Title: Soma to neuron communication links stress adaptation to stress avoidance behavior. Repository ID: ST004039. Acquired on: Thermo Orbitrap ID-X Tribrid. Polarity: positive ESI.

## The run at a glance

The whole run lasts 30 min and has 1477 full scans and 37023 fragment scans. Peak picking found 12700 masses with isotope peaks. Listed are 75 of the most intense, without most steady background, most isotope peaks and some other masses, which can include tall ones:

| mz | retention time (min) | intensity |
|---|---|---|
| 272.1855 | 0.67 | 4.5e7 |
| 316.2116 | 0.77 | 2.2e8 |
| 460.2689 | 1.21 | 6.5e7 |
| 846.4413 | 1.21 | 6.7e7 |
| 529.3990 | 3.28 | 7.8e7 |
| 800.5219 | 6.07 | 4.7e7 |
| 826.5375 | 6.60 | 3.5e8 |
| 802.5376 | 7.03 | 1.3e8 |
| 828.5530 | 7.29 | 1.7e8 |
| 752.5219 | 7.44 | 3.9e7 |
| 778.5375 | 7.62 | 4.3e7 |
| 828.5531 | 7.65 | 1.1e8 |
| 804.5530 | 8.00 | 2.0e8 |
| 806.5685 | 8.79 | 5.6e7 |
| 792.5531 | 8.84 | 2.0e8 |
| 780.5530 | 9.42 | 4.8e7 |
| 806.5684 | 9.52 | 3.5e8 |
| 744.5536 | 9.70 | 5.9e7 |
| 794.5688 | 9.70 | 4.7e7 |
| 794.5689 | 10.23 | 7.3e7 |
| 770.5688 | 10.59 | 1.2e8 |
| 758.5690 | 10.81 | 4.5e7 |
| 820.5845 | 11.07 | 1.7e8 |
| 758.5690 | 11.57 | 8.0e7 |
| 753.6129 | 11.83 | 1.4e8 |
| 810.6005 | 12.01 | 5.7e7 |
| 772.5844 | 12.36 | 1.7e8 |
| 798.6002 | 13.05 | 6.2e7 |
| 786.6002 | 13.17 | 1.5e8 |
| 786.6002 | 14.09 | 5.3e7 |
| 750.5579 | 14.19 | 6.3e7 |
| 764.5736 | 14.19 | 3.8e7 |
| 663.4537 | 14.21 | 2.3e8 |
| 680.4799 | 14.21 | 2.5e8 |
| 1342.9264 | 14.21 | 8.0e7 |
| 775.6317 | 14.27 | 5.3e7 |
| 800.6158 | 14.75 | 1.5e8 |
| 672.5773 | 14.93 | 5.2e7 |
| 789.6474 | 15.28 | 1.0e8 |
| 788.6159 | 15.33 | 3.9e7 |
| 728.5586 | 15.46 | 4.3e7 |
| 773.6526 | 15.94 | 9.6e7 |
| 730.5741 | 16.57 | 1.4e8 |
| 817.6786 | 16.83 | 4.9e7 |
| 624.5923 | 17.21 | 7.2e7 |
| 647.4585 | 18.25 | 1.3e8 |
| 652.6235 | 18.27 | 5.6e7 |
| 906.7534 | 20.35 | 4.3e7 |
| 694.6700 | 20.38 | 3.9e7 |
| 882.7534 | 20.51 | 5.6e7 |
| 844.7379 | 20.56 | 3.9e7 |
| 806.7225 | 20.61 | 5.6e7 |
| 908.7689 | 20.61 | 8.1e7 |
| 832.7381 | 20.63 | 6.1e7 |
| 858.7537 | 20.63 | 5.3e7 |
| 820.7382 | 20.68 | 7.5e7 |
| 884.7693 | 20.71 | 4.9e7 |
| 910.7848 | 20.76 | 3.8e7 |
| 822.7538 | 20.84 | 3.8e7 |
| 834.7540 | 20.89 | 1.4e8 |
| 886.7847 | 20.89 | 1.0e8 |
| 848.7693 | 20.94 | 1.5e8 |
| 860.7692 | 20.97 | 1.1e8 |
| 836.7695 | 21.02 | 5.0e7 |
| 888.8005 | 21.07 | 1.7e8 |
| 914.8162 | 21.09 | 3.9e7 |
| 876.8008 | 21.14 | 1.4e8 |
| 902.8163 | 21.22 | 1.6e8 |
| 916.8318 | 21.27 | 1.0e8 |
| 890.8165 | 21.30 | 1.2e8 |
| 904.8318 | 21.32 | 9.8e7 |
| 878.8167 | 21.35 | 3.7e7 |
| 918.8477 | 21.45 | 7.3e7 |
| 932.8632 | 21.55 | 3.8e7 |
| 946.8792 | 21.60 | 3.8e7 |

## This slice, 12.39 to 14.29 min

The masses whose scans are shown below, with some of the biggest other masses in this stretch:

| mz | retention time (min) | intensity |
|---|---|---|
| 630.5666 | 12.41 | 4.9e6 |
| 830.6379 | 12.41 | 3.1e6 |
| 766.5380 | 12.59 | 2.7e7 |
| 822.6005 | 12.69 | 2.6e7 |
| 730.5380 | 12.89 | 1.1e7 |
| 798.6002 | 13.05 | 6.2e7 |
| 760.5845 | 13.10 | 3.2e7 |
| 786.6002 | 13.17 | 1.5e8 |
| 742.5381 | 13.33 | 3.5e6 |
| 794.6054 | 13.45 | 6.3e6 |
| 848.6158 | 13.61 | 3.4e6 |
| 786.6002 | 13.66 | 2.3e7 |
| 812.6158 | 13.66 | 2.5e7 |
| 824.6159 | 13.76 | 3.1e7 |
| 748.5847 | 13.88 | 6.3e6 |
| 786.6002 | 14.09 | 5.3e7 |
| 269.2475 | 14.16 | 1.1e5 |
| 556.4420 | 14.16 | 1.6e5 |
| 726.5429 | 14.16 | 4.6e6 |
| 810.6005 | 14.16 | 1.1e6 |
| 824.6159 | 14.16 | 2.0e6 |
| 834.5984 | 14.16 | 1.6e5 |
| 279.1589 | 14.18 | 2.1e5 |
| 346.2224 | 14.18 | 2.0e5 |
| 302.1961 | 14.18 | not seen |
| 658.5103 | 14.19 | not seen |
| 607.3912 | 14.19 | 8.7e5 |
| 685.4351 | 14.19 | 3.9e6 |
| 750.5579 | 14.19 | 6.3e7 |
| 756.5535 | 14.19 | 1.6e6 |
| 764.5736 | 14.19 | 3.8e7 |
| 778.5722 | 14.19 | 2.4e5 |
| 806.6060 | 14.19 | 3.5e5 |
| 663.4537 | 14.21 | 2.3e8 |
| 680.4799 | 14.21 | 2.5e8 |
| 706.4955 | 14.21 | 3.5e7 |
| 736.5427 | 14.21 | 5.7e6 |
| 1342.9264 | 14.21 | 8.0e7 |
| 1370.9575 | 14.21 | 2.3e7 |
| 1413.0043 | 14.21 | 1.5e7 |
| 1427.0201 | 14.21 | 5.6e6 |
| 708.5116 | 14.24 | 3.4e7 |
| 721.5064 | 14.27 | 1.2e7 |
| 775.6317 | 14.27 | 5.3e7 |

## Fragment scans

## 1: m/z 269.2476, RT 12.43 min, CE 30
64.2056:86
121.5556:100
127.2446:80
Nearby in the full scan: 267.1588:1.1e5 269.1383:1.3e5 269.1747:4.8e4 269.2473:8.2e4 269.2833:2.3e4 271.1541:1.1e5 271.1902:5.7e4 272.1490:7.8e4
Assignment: Tentative composition C17H33O2+. This scan alone may not settle the call. Much of the strong signal is not assigned to this ion. The spectrum may be mixed.

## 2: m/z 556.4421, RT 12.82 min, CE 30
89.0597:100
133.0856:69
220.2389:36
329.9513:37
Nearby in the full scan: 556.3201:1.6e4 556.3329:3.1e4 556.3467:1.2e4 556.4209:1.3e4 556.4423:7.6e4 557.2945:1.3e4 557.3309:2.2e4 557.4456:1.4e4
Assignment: Likely formula C28H58O9 ([M+NH4]+, ion C28H62NO9+).
Assigned peaks: m/z 89.0597 C4H9O2+; m/z 133.0856 C6H13O3+
Chance of each structure for C28H58O9 [M+NH4]+: 30% Octaethylene glycol monododecyl ether, CCCCCCCCCCCCOCCOCCOCCOCCOCCOCCOCCOCCO; 6% CCCCCCOCCOCCOCCOCCOCCOCCOCCOCCOCCCCCC; 5% CCCCCCCOCCOCCOCCOCCOCCOCCOCCOCCOCCCCC; 59% not listed

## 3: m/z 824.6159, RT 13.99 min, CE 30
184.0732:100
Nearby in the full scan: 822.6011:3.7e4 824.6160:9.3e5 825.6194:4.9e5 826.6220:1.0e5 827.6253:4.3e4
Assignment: Likely formula C47H86NO8P ([M+H]+, ion C47H87NO8P+). Likely class: Glycerophospholipids.
Assigned peaks: m/z 184.0732 C5H15NO4P+

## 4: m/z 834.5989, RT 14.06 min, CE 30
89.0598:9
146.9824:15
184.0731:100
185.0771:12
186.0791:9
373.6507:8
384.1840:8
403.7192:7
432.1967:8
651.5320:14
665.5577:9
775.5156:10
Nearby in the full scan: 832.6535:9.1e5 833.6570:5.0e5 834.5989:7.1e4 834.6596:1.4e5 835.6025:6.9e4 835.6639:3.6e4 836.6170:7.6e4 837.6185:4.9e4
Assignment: Likely formula C48H84NO8P ([M+H]+, ion C48H85NO8P+). Likely class: Glycerophospholipids.
Assigned peaks: m/z 184.0731 C5H15NO4P+

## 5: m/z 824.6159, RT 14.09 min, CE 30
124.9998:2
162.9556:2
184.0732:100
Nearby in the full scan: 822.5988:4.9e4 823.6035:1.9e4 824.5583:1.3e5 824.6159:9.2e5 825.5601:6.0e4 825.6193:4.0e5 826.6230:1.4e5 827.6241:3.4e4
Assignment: The ion is C47H87NO8P+. Likely class: Glycerophospholipids.
Assigned peaks: m/z 184.0732 C5H15NO4P+

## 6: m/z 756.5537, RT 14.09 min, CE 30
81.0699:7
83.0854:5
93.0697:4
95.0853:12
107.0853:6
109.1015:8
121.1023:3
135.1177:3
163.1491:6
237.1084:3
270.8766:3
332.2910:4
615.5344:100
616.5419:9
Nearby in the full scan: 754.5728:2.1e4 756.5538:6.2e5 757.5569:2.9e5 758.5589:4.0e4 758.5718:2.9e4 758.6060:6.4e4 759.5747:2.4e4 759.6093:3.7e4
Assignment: Level 3: PE 37:3 | C42H78NO8P | [M+H]+.
Assigned peaks: m/z 81.0699 C6H9+; m/z 83.0854 C6H11+; m/z 95.0853 C7H11+; m/z 107.0853 C8H11+; m/z 109.1015 C8H13+; m/z 615.5344 C40H71O4+; m/z 616.5419 C36H75NO4P+

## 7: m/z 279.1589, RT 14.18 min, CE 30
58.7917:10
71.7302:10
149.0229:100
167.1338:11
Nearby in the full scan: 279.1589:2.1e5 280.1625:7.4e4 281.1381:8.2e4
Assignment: Likely formula C16H22O4 ([M+H]+, ion C16H23O4+). Likely class: Benzene and substituted derivatives. This scan alone may not settle the call.
Assigned peaks: m/z 149.0229 C8H5O3+
Chance of each structure for C16H22O4 [M+H]+: 29% Dibutyl phthalate, CCCCOC(=O)c1ccccc1C(=O)OCCCC; 13% Diisobutyl phthalate, CC(C)COC(=O)c1ccccc1C(=O)OCC(C)C; 4% Octyl hydrogen phthalate, CCCCCCCCOC(=O)c1ccccc1C(=O)O; 54% not listed

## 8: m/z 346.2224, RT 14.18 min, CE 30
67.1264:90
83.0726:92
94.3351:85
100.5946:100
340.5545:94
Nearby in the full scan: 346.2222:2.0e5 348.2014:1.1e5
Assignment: Tentative composition C17H32NO6+. This ion alone may not settle the call. Much of the strong signal is not assigned to this ion.

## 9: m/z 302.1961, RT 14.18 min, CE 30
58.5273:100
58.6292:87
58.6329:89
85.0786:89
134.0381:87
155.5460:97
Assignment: Tentative composition C15H28NO5+. This scan alone may not settle the call. Much of the strong signal is not assigned to this ion.

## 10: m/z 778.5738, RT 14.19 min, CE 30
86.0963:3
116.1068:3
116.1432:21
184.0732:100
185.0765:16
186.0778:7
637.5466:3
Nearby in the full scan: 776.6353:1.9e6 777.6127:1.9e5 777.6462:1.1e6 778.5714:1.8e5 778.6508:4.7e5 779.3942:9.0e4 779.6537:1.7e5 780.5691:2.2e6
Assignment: Likely formula C45H80NO7P ([M+H]+, ion C45H81NO7P+). The spectrum may be mixed.
Assigned peaks: m/z 116.1432 C7H18N+; m/z 184.0732 C5H15NO4P+

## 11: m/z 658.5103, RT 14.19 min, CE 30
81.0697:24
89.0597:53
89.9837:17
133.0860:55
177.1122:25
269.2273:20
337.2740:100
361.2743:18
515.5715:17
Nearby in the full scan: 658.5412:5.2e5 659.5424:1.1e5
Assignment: Tentative composition C33H72NO11+. This scan alone may not settle the call.
Assigned peaks: m/z 81.0697 C6H9+; m/z 89.0597 C4H9O2+; m/z 133.0860 C6H13O3+; m/z 177.1122 C8H17O4+; m/z 337.2740 C21H37O3+
Chance of each structure for C33H68O11 [M+NH4]+: 17% C13-Alcohol-10-ethoxylate, CCCCCCCCCCCCCOCCOCCOCCOCCOCCOCCOCCOCCOCCOCCO; 83% not listed

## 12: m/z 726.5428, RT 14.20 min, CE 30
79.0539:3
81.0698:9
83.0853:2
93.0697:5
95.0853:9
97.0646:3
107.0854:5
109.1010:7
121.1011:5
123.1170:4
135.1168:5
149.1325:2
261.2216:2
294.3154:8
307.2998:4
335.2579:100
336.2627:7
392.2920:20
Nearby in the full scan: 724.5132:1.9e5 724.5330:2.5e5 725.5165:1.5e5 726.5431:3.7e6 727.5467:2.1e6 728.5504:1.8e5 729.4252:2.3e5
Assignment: The ion is C41H77NO7P+. Likely class: Glycerophospholipids.
Assigned peaks: m/z 81.0698 C6H9+; m/z 93.0697 C7H9+; m/z 95.0853 C7H11+; m/z 107.0854 C8H11+; m/z 109.1010 C8H13+; m/z 121.1011 C9H13+; m/z 135.1168 C10H15+; m/z 294.3154 C20H40N+; m/z 307.2998 C21H39O+; m/z 335.2579 C21H35O3+; m/z 392.2920 C20H43NO4P+

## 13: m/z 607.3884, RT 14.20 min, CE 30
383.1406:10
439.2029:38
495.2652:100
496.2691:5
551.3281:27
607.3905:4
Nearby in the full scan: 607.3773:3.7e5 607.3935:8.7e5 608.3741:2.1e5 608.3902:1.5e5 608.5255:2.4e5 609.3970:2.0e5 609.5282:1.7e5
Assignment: Likely formula C38H55O4P ([M+H]+, ion C38H56O4P+). Likely class: Organic phosphoric acids and derivatives.
Assigned peaks: m/z 383.1406 C22H24O4P+; m/z 439.2029 C26H32O4P+; m/z 495.2652 C30H40O4P+; m/z 551.3281 C34H48O4P+; m/z 607.3905 precursor
Chance of each structure for C38H55O4P [M+H]+: 16% CC(C)(C)c1ccc(OP(=O)(Oc2ccc(C(C)(C)C)cc2C(C)(C)C)Oc2ccc(C(C)(C)C)cc2C(C)(C)C)cc1 (in silico); 4% (2-tert-butylphenyl) bis(2,4-ditert-butylphenyl) phosphate, CC(C)(C)c1ccc(OP(=O)(Oc2ccccc2C(C)(C)C)Oc2ccc(C(C)(C)C)cc2C(C)(C)C)c(C(C)(C)C)c1; 80% not listed

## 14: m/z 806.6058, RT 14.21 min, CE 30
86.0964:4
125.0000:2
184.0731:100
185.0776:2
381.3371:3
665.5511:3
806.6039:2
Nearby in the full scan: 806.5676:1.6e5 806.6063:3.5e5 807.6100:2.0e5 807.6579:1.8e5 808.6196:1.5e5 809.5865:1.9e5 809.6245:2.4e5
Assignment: The ion is C47H85NO7P+. Likely class: Glycerophospholipids.
Assigned peaks: m/z 184.0731 C5H15NO4P+; m/z 806.6039 precursor

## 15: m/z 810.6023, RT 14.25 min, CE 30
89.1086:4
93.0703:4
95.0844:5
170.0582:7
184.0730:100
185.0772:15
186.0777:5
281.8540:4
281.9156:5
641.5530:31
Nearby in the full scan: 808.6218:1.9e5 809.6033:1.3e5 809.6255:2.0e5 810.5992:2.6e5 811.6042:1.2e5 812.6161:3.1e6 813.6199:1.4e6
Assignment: [M+H]+ of PC 38:4, C46H84NO8P (rule-based lipid annotation).
Assigned peaks: m/z 93.0703 C7H9+; m/z 95.0844 C7H11+; m/z 170.0582 C4H13NO4P+; m/z 184.0730 C5H15NO4P+; m/z 641.5530 C45H71NO+•

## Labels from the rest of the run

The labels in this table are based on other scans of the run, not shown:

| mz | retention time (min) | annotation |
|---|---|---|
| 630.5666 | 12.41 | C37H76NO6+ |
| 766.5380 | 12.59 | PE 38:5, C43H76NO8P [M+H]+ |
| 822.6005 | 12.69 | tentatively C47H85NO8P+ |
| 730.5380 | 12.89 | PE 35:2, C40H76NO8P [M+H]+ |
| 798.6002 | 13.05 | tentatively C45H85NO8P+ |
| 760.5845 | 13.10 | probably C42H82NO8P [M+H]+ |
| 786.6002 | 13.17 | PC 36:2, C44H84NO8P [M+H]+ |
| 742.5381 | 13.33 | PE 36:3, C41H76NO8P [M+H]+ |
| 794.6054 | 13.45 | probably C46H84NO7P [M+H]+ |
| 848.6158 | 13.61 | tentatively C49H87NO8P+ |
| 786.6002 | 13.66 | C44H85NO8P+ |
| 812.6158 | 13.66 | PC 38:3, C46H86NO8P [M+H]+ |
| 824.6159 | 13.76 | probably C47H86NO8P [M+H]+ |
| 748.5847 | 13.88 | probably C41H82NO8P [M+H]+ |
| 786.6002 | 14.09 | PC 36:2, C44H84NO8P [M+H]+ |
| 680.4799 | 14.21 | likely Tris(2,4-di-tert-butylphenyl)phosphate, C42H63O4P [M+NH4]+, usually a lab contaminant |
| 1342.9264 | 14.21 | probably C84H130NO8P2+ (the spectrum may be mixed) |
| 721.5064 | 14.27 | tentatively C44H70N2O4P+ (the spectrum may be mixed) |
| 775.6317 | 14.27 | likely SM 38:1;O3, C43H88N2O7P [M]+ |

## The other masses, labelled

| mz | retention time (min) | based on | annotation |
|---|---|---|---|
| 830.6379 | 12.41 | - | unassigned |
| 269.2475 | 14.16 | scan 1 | tentatively C17H33O2+ (the spectrum may be mixed) |
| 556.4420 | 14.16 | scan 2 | probably C28H58O9 [M+NH4]+ |
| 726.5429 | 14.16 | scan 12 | C41H77NO7P+ |
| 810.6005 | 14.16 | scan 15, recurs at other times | PC 38:4, C46H84NO8P [M+H]+ (perhaps background, or a peak's tail) |
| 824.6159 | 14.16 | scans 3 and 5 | probably C47H86NO8P [M+H]+ |
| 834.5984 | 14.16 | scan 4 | probably C48H84NO8P [M+H]+ |
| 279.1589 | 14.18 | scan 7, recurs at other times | probably C16H22O4 [M+H]+ (perhaps background, or a peak's tail) |
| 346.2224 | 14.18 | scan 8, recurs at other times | tentatively C17H32NO6+ (the spectrum may be mixed) (perhaps background, or a peak's tail) |
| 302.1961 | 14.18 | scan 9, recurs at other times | tentatively C15H28NO5+ (the spectrum may be mixed) (not in the survey scan, so doubtful) (perhaps background, or a peak's tail) |
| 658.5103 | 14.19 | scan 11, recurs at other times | tentatively C33H72NO11+ (not in the survey scan, so doubtful) (perhaps background, or a peak's tail) |
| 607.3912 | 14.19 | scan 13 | probably C38H55O4P [M+H]+ |
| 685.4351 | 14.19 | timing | probably [M+Na]+ of the molecule that gives 680.4799 (likely Tris(2,4-di-tert-butylphenyl)phosphate), usually a lab contaminant |
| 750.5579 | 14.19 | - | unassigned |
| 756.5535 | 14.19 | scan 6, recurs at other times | PE 37:3, C42H78NO8P [M+H]+ (perhaps background, or a peak's tail) |
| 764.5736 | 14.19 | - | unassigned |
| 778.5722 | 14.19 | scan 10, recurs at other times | probably C45H80NO7P [M+H]+ (the spectrum may be mixed) (perhaps background, or a peak's tail) |
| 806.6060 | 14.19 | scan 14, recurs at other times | C47H85NO7P+ (perhaps background, or a peak's tail) |
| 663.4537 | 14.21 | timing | probably [M+H]+ of the molecule that gives 680.4799 (likely Tris(2,4-di-tert-butylphenyl)phosphate), usually a lab contaminant |
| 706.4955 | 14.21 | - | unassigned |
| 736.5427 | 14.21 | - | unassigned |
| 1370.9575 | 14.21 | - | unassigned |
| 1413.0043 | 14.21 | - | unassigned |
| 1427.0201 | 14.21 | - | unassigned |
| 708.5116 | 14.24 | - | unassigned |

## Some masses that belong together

- At 14.21 min, 3 masses probably come from one molecule, likely Tris(2,4-di-tert-butylphenyl)phosphate (C42H63O4P), usually a lab contaminant: 680.4799 [M+NH4]+, 663.4537 [M+H]+ and 685.4351 [M+Na]+.